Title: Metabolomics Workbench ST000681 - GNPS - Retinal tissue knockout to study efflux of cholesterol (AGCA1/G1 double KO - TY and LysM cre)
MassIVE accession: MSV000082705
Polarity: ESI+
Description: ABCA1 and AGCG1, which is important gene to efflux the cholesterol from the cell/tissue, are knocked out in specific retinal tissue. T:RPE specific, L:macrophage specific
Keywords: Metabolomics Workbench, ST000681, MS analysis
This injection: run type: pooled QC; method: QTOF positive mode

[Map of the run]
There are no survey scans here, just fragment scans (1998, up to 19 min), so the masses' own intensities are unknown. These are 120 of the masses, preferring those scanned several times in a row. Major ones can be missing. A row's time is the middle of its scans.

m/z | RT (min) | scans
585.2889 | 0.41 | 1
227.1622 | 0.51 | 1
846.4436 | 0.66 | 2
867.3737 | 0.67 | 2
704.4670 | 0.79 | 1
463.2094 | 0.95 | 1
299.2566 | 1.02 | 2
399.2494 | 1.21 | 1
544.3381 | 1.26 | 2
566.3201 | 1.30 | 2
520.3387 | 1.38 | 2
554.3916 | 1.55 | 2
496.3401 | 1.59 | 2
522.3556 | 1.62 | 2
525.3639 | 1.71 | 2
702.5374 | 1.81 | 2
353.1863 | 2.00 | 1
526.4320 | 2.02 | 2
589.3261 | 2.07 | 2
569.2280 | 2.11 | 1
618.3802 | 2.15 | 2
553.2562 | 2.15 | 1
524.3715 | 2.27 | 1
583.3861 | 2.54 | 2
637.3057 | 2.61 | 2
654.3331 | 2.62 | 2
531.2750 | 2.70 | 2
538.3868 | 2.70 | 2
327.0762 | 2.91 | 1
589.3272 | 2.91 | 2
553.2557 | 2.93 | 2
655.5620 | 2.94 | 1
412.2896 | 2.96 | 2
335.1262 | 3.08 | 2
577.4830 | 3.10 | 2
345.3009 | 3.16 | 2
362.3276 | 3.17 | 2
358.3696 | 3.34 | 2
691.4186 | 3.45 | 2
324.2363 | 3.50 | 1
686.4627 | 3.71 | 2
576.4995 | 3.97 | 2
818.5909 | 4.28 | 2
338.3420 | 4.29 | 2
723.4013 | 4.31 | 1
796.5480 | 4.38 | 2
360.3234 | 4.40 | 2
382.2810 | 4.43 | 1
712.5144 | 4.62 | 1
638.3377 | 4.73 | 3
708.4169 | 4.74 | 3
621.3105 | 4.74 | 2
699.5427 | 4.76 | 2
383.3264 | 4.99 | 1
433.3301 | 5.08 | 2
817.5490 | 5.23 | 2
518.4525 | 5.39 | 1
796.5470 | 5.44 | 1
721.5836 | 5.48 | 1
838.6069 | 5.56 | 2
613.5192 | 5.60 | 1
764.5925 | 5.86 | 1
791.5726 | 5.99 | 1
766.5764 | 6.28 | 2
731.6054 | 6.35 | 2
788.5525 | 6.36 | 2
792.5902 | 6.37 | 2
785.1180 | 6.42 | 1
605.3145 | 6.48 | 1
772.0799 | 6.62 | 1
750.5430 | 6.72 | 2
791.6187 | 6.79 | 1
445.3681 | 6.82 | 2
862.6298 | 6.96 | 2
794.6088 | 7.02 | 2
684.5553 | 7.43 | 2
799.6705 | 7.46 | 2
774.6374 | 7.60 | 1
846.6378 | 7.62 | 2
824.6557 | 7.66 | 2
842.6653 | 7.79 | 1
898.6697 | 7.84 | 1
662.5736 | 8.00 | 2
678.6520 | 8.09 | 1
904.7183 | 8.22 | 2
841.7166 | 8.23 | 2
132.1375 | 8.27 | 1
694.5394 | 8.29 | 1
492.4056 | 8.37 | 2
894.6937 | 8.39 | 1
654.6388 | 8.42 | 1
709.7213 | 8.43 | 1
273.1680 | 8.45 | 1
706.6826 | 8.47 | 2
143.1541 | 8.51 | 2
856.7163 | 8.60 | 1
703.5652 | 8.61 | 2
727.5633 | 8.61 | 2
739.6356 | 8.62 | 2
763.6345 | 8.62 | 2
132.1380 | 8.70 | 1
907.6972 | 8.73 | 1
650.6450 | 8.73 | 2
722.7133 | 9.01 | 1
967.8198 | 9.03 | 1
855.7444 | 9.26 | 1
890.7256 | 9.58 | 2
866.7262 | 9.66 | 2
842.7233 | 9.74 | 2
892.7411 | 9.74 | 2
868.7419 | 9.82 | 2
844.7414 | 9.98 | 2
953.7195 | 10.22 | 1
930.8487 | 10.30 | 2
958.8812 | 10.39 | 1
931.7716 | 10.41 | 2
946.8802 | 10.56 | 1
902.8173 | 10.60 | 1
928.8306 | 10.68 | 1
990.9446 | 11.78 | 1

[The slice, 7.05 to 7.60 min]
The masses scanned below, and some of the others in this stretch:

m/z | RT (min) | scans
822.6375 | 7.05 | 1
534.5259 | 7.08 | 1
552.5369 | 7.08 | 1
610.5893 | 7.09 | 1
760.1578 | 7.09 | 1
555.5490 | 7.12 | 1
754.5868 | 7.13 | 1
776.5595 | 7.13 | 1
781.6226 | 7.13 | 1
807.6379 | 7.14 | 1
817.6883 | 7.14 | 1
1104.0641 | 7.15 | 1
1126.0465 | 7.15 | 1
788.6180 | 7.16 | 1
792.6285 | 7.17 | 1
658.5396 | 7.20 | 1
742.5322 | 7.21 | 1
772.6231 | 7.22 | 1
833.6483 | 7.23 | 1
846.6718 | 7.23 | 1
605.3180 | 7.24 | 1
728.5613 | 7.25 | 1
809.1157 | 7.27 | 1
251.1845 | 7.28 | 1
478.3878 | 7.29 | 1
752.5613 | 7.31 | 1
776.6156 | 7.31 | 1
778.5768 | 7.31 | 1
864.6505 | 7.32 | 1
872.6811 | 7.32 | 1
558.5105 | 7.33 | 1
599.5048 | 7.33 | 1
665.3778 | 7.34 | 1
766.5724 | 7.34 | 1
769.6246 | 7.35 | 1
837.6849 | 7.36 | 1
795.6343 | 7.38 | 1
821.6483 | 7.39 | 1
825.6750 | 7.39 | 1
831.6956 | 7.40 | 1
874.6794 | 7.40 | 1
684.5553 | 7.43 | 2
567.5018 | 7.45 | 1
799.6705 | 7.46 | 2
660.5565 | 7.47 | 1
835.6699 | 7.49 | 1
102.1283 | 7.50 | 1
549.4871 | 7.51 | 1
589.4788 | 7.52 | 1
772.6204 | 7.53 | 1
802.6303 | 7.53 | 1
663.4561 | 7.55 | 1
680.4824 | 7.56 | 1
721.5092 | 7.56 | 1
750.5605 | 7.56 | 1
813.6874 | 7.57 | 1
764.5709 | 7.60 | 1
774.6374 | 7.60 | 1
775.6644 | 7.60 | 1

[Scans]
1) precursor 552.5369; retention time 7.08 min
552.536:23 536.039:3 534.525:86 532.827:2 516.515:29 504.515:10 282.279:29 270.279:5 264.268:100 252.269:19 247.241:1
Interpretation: Fragments are those of a ceramide. Mass fits Cer 18:1;O2/17:0, C35H69NO3, as [M+H]+. Double-bond positions are not determined.
Annotated peaks:
  552.536: C35H70NO3+ (precursor)
  534.525: C35H68NO2+ (H2O lost)
  516.515: C35H66NO+ (2 H2O lost)
  504.515: C34H66NO+ (CH4O2 lost)
  282.279: C18H36NO+
  270.279: C17H36NO+
  264.268: C18H34N+
  252.269: C17H34N+

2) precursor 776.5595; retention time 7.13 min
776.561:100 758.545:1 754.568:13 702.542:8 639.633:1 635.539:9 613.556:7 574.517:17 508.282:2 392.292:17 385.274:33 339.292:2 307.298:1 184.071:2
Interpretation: The ion is C45H79NO7P+. Class: Glycerophospholipids.
Annotated peaks:
  776.561: C45H79NO7P+ (precursor)
  635.539: C43H71O3+
  613.556: C41H73O3+
  574.517: C37H68NO3+
  508.282: C27H43NO6P+
  385.274: C25H37O3+

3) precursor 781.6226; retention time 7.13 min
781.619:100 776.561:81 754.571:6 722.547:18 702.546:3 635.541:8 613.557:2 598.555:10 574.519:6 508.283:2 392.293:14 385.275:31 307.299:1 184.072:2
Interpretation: Ion formula probably C43H87N2NaO6P+.

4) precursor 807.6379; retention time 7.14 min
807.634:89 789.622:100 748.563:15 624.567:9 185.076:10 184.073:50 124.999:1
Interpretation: Tentatively the lipid SM 42:5;O2 (C47H87N2O6P, [M+H]+).
Annotated peaks:
  807.634: C47H88N2O6P+ (precursor)
  789.622: C47H86N2O5P+ (H2O lost)
  748.563: C44H79NO6P+ (C3H9N lost)
  184.073: C5H15NO4P+

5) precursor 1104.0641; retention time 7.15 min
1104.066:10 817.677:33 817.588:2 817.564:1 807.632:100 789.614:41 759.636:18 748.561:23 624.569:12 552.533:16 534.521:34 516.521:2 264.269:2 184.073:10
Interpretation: Ion formula probably C70H139N2O6+. A better scan would help confirm this. Much of the strong signal is not assigned to this ion.

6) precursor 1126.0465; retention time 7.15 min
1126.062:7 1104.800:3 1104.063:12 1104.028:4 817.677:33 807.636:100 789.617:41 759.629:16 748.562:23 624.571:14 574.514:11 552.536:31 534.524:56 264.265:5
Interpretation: Appears at about the same time as scan 1, and together they fit one molecule, C35H69NO3, as [M+H]+ there and [2M+Na]+ here. That would make the ion C70H138N2NaO6+.

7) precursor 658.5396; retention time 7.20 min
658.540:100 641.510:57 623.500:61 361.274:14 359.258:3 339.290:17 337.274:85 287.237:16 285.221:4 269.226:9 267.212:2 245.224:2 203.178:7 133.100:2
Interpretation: [M+NH4]+ of DG 18:2_20:4, C41H68O5 (rule-based lipid annotation).
Annotated peaks:
  658.540: C41H72NO5+ (precursor)
  641.510: C41H69O5+ (NH3 lost)
  623.500: C41H67O4+ (H2O + NH3 lost)
  361.274: C23H37O3+
  359.258: C23H35O3+
  339.290: C21H39O3+
  337.274: C21H37O3+
  287.237: C20H31O+
  285.221: C20H29O+
  269.226: C20H29+
  203.178: C15H23+

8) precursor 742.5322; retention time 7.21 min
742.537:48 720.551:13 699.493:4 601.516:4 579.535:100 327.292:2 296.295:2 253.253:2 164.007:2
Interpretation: Candidate ion formulas, none certain: C39H78NNaO8P+, score 0.19.

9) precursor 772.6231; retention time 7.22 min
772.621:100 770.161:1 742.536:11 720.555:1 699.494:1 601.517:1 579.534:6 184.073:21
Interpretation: Lipid: PC O-36:2 (C44H86NO7P, [M+H]+).
Annotated peaks:
  772.621: C44H87NO7P+ (precursor)
  579.534: C37H71O4+
  184.073: C5H15NO4P+

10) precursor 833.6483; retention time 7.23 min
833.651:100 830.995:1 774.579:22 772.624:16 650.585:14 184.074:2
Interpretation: Probably SM 42:3;O2, C47H91N2O6P, as [M+Na]+. A better scan would help confirm this.
Annotated peaks:
  833.651: C47H91N2NaO6P+ (precursor)
  774.579: C44H82NNaO6P+ (C3H9N lost)

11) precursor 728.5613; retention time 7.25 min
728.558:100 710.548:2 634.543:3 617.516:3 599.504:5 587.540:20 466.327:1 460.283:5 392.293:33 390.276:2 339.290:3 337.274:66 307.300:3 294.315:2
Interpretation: Tentatively the lipid PE O-36:3 (C41H78NO7P, [M+H]+).
Annotated peaks:
  728.558: C41H79NO7P+ (precursor)
  599.504: C39H67O4+
  587.540: C39H71O3+
  460.283: C23H43NO6P+
  339.290: C21H39O3+
  337.274: C21H37O3+
  307.300: C21H39O+

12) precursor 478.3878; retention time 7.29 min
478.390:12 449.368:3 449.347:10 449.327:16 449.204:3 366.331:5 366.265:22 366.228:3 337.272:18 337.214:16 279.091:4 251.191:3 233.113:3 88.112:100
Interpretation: Fragments with one fitting formula: 88.112 C5H14N+. Candidate ion formulas, none certain: C29H52NO4+, score 0.34.

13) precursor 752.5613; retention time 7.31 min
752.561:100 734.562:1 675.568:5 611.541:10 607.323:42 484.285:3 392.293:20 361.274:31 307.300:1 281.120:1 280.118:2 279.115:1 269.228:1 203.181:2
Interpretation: The ion is C43H79NO7P+. Class: Glycerophospholipids.
Annotated peaks:
  752.561: C43H79NO7P+ (precursor)
  611.541: C41H71O3+
  484.285: C25H43NO6P+
  361.274: C23H37O3+

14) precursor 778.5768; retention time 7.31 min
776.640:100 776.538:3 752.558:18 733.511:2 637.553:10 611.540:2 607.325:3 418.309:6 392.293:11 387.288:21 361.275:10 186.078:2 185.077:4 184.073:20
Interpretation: Ion formula probably C45H81NO7P+. A better scan would help confirm this.

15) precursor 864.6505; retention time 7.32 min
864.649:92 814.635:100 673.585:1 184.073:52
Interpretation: Likely formula C50H90NO8P ([M+H]+, ion C50H91NO8P+). Class: Glycerophospholipids.
Annotated peaks:
  864.649: C50H91NO8P+ (precursor)
  814.635: C46H89NO8P+ (C4H2 lost)
  184.073: C5H15NO4P+

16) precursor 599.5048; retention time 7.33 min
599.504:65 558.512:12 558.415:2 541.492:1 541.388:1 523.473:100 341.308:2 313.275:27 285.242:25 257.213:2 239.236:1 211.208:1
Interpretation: Candidate ion formulas, none certain: C39H67O4+, score 0.74. If right, neutral C39H66O4, [M+H]+. Assuming C39H67O4+: assigned ions: 523.473 C33H63O4+, 313.275 C19H37O3+, 285.242 C17H33O3+.

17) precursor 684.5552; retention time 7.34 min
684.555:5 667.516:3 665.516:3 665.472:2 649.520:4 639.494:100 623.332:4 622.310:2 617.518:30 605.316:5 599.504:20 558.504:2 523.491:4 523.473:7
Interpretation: Ion formula probably C43H74NO5+. Class: Glycerolipids. A better scan would help confirm this.
Annotated peaks:
  684.555: C43H74NO5+ (precursor)
  649.520: C43H69O4+ (H2O + NH3 lost)
  639.494: C41H67O5+ (C2H7N lost)
  599.504: C39H67O4+ (C4H7NO lost)
  523.473: C33H63O4+

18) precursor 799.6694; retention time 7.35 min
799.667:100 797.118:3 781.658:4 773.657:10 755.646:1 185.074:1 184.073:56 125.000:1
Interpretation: Level 3: SM 41:2;O2 | C46H91N2O6P | [M+H]+.
Annotated peaks:
  799.667: C46H92N2O6P+ (precursor)
  781.658: C46H90N2O5P+ (H2O lost)
  773.657: C44H90N2O6P+ (C2H2 lost)
  184.073: C5H15NO4P+

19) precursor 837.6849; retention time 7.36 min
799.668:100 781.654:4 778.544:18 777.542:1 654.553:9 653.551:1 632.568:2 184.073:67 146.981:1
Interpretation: Probably SM 44:4;O2, C49H93N2O6P, as [M+H]+.
Annotated peaks:
  799.668: C46H92N2O6P+ (C3H2 lost)
  781.654: C46H90N2O5P+ (C3H4O lost)
  184.073: C5H15NO4P+

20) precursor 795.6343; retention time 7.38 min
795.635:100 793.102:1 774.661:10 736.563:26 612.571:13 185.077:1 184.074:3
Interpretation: Likely formula C44H89N2O6P ([M+Na]+, ion C44H89N2NaO6P+). Class: Sphingolipids.
Annotated peaks:
  795.635: C44H89N2NaO6P+ (precursor)
  736.563: C41H80NNaO6P+ (C3H9N lost)

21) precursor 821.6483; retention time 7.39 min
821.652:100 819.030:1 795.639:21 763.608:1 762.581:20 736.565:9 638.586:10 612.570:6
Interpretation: Comes out with scan 18, and together they fit one molecule, C46H91N2O6P, as [M+H]+ there and [M+Na]+ here. The ion is then C46H91N2NaO6P+.
Annotated peaks:
  821.652: C46H91N2NaO6P+ (precursor)
  762.581: C43H82NNaO6P+ (C3H9N lost)
  736.565: C41H80NNaO6P+ (C5H11N lost)

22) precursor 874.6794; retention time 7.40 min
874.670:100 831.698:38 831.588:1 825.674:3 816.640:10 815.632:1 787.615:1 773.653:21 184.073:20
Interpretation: Ion formula probably C49H94N3NaO6P+. Another ion of the same compound would help confirm this.

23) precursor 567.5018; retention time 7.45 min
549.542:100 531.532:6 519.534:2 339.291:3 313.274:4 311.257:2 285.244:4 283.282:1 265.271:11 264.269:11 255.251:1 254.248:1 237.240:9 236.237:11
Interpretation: The ion is C35H67O5+. Much of the strong signal is not assigned to this ion.

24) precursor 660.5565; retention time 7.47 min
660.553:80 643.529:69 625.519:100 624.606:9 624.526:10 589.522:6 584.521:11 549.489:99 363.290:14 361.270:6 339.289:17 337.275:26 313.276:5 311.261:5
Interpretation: [M+NH4]+ of DG 38:5, C41H70O5 (rule-based lipid annotation).
Annotated peaks:
  660.553: C41H74NO5+ (precursor)
  643.529: C41H71O5+ (NH3 lost)
  625.519: C41H69O4+ (H2O + NH3 lost)
  584.521: C35H70NO5+ (C6H4 lost)
  549.489: C35H65O4+
  363.290: C23H39O3+
  339.289: C21H39O3+
  337.275: C21H37O3+

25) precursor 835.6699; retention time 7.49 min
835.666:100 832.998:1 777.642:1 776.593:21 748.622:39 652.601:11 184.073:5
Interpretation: Ion formula probably C47H93N2NaO6P+.

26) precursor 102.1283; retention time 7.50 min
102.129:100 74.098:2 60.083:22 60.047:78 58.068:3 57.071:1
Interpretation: Ion formula probably C6H16N+.

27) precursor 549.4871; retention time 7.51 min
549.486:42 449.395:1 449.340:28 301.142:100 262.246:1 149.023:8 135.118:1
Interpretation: Ion formula probably C35H65O4+. Another ion of the same compound would help confirm this.

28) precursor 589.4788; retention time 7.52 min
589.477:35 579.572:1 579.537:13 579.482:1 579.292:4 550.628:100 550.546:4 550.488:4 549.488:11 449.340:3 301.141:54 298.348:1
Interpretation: Ion formula probably C35H66NaO5+. A better scan would help confirm this. Much of the strong signal is not assigned to this ion.

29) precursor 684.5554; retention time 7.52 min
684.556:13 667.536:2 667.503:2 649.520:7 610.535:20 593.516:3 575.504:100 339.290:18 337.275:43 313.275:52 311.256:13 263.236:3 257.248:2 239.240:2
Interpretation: Likely formula C43H70O5 ([M+NH4]+, ion C43H74NO5+). Class: Glycerolipids.
Annotated peaks:
  684.556: C43H74NO5+ (precursor)
  649.520: C43H69O4+ (H2O + NH3 lost)
  575.504: C37H67O4+
  339.290: C21H39O3+
  337.275: C21H37O3+
  313.275: C19H37O3+
  311.256: C19H35O3+

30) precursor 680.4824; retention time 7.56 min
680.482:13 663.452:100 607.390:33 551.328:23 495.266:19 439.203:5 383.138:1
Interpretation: [M+NH4]+ of C42H63O4P, probably Tris(2,4-di-tert-butylphenyl)phosphate, CC(C)(C)c1ccc(OP(=O)(Oc2ccc(C(C)(C)C)cc2C(C)(C)C)Oc2ccc(C(C)(C)C)cc2C(C)(C)C)c(C(C)(C)C)c1. Class: Organic phosphoric acids and derivatives.
Annotated peaks:
  680.482: C42H67NO4P+ (precursor)
  663.452: C42H64O4P+ (NH3 lost)
  607.390: C38H56O4P+ (C4H11N lost)
  551.328: C34H48O4P+
  495.266: C30H40O4P+
  439.203: C26H32O4P+
Structure candidates for C42H63O4P [M+NH4]+, most likely first:
  Tris(2,4-di-tert-butylphenyl)phosphate, CC(C)(C)c1ccc(OP(=O)(Oc2ccc(C(C)(C)C)cc2C(C)(C)C)Oc2ccc(C(C)(C)C)cc2C(C)(C)C)c(C(C)(C)C)c1 0.73
  tris(3,5-ditert-butylphenyl) phosphate, CC(C)(C)c1cc(OP(=O)(Oc2cc(C(C)(C)C)cc(C(C)(C)C)c2)Oc2cc(C(C)(C)C)cc(C(C)(C)C)c2)cc(C(C)(C)C)c1 0.04
  none of these 0.23

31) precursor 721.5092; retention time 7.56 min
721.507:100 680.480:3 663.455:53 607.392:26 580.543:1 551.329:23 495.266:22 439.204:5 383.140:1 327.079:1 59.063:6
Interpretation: Ion formula probably C44H70N2O4P+. Another ion of the same compound would help confirm this.
Annotated peaks:
  721.507: C44H70N2O4P+ (precursor)
  680.480: C42H67NO4P+ (C2H3N lost)
  663.455: C42H64O4P+ (C2H6N2 lost)
  607.392: C38H56O4P+
  551.329: C34H48O4P+
  495.266: C30H40O4P+
  439.204: C26H32O4P+

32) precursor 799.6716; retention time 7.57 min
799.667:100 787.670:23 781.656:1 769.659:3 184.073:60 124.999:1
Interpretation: [M+H]+ of SM 41:2;O2, C46H91N2O6P (rule-based lipid annotation). Sum composition; the individual chains are not resolved.
Annotated peaks:
  799.667: C46H92N2O6P+ (precursor)
  769.659: C45H90N2O5P+ (CH2O lost)
  184.073: C5H15NO4P+

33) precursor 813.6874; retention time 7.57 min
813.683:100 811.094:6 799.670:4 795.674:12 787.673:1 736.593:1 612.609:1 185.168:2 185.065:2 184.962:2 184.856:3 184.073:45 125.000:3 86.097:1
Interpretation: Lipid: SM 42:2;O2 (C47H93N2O6P, [M+H]+).
Annotated peaks:
  813.683: C47H94N2O6P+ (precursor)
  799.670: C46H92N2O6P+ (CH2 lost)
  795.674: C47H92N2O5P+ (H2O lost)
  184.073: C5H15NO4P+
  125.000: C2H6O4P+

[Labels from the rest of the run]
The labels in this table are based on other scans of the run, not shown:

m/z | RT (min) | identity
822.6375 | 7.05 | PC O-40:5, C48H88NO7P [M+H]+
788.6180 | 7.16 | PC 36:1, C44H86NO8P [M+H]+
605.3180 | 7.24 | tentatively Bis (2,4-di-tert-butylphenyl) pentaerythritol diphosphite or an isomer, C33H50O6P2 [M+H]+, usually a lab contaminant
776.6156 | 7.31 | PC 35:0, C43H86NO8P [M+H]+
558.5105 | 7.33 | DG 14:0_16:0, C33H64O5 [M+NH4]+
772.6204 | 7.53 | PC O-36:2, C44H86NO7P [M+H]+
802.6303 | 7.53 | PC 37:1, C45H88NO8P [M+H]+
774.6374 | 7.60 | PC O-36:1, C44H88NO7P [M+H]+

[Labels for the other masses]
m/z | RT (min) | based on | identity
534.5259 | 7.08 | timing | probably [M+H-H2O]+ of the molecule that gives 552.5369 (Cer 18:1;O2/17:0)
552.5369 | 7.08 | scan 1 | Cer 18:1;O2/17:0, C35H69NO3 [M+H]+
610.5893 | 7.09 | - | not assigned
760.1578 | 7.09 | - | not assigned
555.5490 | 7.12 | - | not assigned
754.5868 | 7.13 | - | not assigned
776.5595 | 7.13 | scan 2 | C45H79NO7P+
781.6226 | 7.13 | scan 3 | tentatively C43H87N2NaO6P+
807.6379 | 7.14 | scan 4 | tentatively SM 42:5;O2, C47H87N2O6P [M+H]+
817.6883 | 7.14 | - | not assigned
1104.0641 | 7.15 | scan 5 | tentatively C70H139N2O6+ (the spectrum may be mixed)
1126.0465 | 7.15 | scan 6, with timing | probably [2M+Na]+ of the molecule that gives 552.5369 (Cer 18:1;O2/17:0)
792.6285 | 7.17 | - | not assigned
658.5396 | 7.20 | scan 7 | DG 18:2_20:4, C41H68O5 [M+NH4]+
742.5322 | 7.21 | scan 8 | not assigned
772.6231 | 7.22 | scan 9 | PC O-36:2, C44H86NO7P [M+H]+
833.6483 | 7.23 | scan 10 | likely SM 42:3;O2, C47H91N2O6P [M+Na]+
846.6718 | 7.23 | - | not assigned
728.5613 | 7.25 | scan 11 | tentatively PE O-36:3, C41H78NO7P [M+H]+
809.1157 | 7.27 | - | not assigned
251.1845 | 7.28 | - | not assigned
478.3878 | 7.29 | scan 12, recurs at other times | not assigned (perhaps background, or a peak's tail)
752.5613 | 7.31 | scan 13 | C43H79NO7P+
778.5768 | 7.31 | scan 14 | tentatively C45H81NO7P+
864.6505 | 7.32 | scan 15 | probably C50H90NO8P [M+H]+
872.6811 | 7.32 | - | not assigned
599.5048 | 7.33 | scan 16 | not assigned
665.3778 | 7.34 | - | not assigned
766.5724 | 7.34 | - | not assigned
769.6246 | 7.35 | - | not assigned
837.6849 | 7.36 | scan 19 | likely SM 44:4;O2, C49H93N2O6P [M+H]+
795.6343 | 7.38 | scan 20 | probably C44H89N2O6P [M+Na]+
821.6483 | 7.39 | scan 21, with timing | probably [M+Na]+ of the molecule that gives 799.6705 (SM 41:2;O2)
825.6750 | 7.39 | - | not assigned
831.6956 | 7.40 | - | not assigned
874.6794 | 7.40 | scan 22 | tentatively C49H94N3NaO6P+
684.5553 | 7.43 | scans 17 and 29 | probably C43H70O5 [M+NH4]+
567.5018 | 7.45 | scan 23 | probably C35H67O5+ (the spectrum may be mixed)
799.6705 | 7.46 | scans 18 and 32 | SM 41:2;O2, C46H91N2O6P [M+H]+
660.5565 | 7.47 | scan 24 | DG 38:5, C41H70O5 [M+NH4]+
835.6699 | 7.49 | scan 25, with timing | probably [M+Na]+ of the molecule that gives 813.6874 (SM 42:2;O2)
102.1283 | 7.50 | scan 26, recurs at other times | tentatively C6H16N+ (perhaps background, or a peak's tail)
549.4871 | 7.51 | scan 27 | tentatively C35H65O4+
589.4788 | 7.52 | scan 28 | tentatively C35H66NaO5+ (the spectrum may be mixed)
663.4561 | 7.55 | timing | probably [M+H]+ of the molecule that gives 680.4824 (likely Tris(2,4-di-tert-butylphenyl)phosphate), usually a lab contaminant
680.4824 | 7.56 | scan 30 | likely Tris(2,4-di-tert-butylphenyl)phosphate, C42H63O4P [M+NH4]+, usually a lab contaminant
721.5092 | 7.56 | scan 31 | tentatively C44H70N2O4P+
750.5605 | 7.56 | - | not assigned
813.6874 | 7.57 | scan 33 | SM 42:2;O2, C47H93N2O6P [M+H]+
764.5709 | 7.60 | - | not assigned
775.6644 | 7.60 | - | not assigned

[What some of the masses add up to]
- At 7.08 min, 3 masses probably come from one molecule, Cer 18:1;O2/17:0 (C35H69NO3): 552.5369 [M+H]+, 534.5259 [M+H-H2O]+ and 1126.0465 [2M+Na]+.
- At 7.46 min, 2 masses probably come from one molecule, SM 41:2;O2 (C46H91N2O6P): 799.6705 [M+H]+ and 821.6483 [M+Na]+.
- At 7.56 min, 2 masses probably come from one molecule, likely Tris(2,4-di-tert-butylphenyl)phosphate (C42H63O4P), usually a lab contaminant: 680.4824 [M+NH4]+ and 663.4561 [M+H]+.
- At 7.57 min, 2 masses probably come from one molecule, SM 42:2;O2 (C47H93N2O6P): 813.6874 [M+H]+ and 835.6699 [M+Na]+.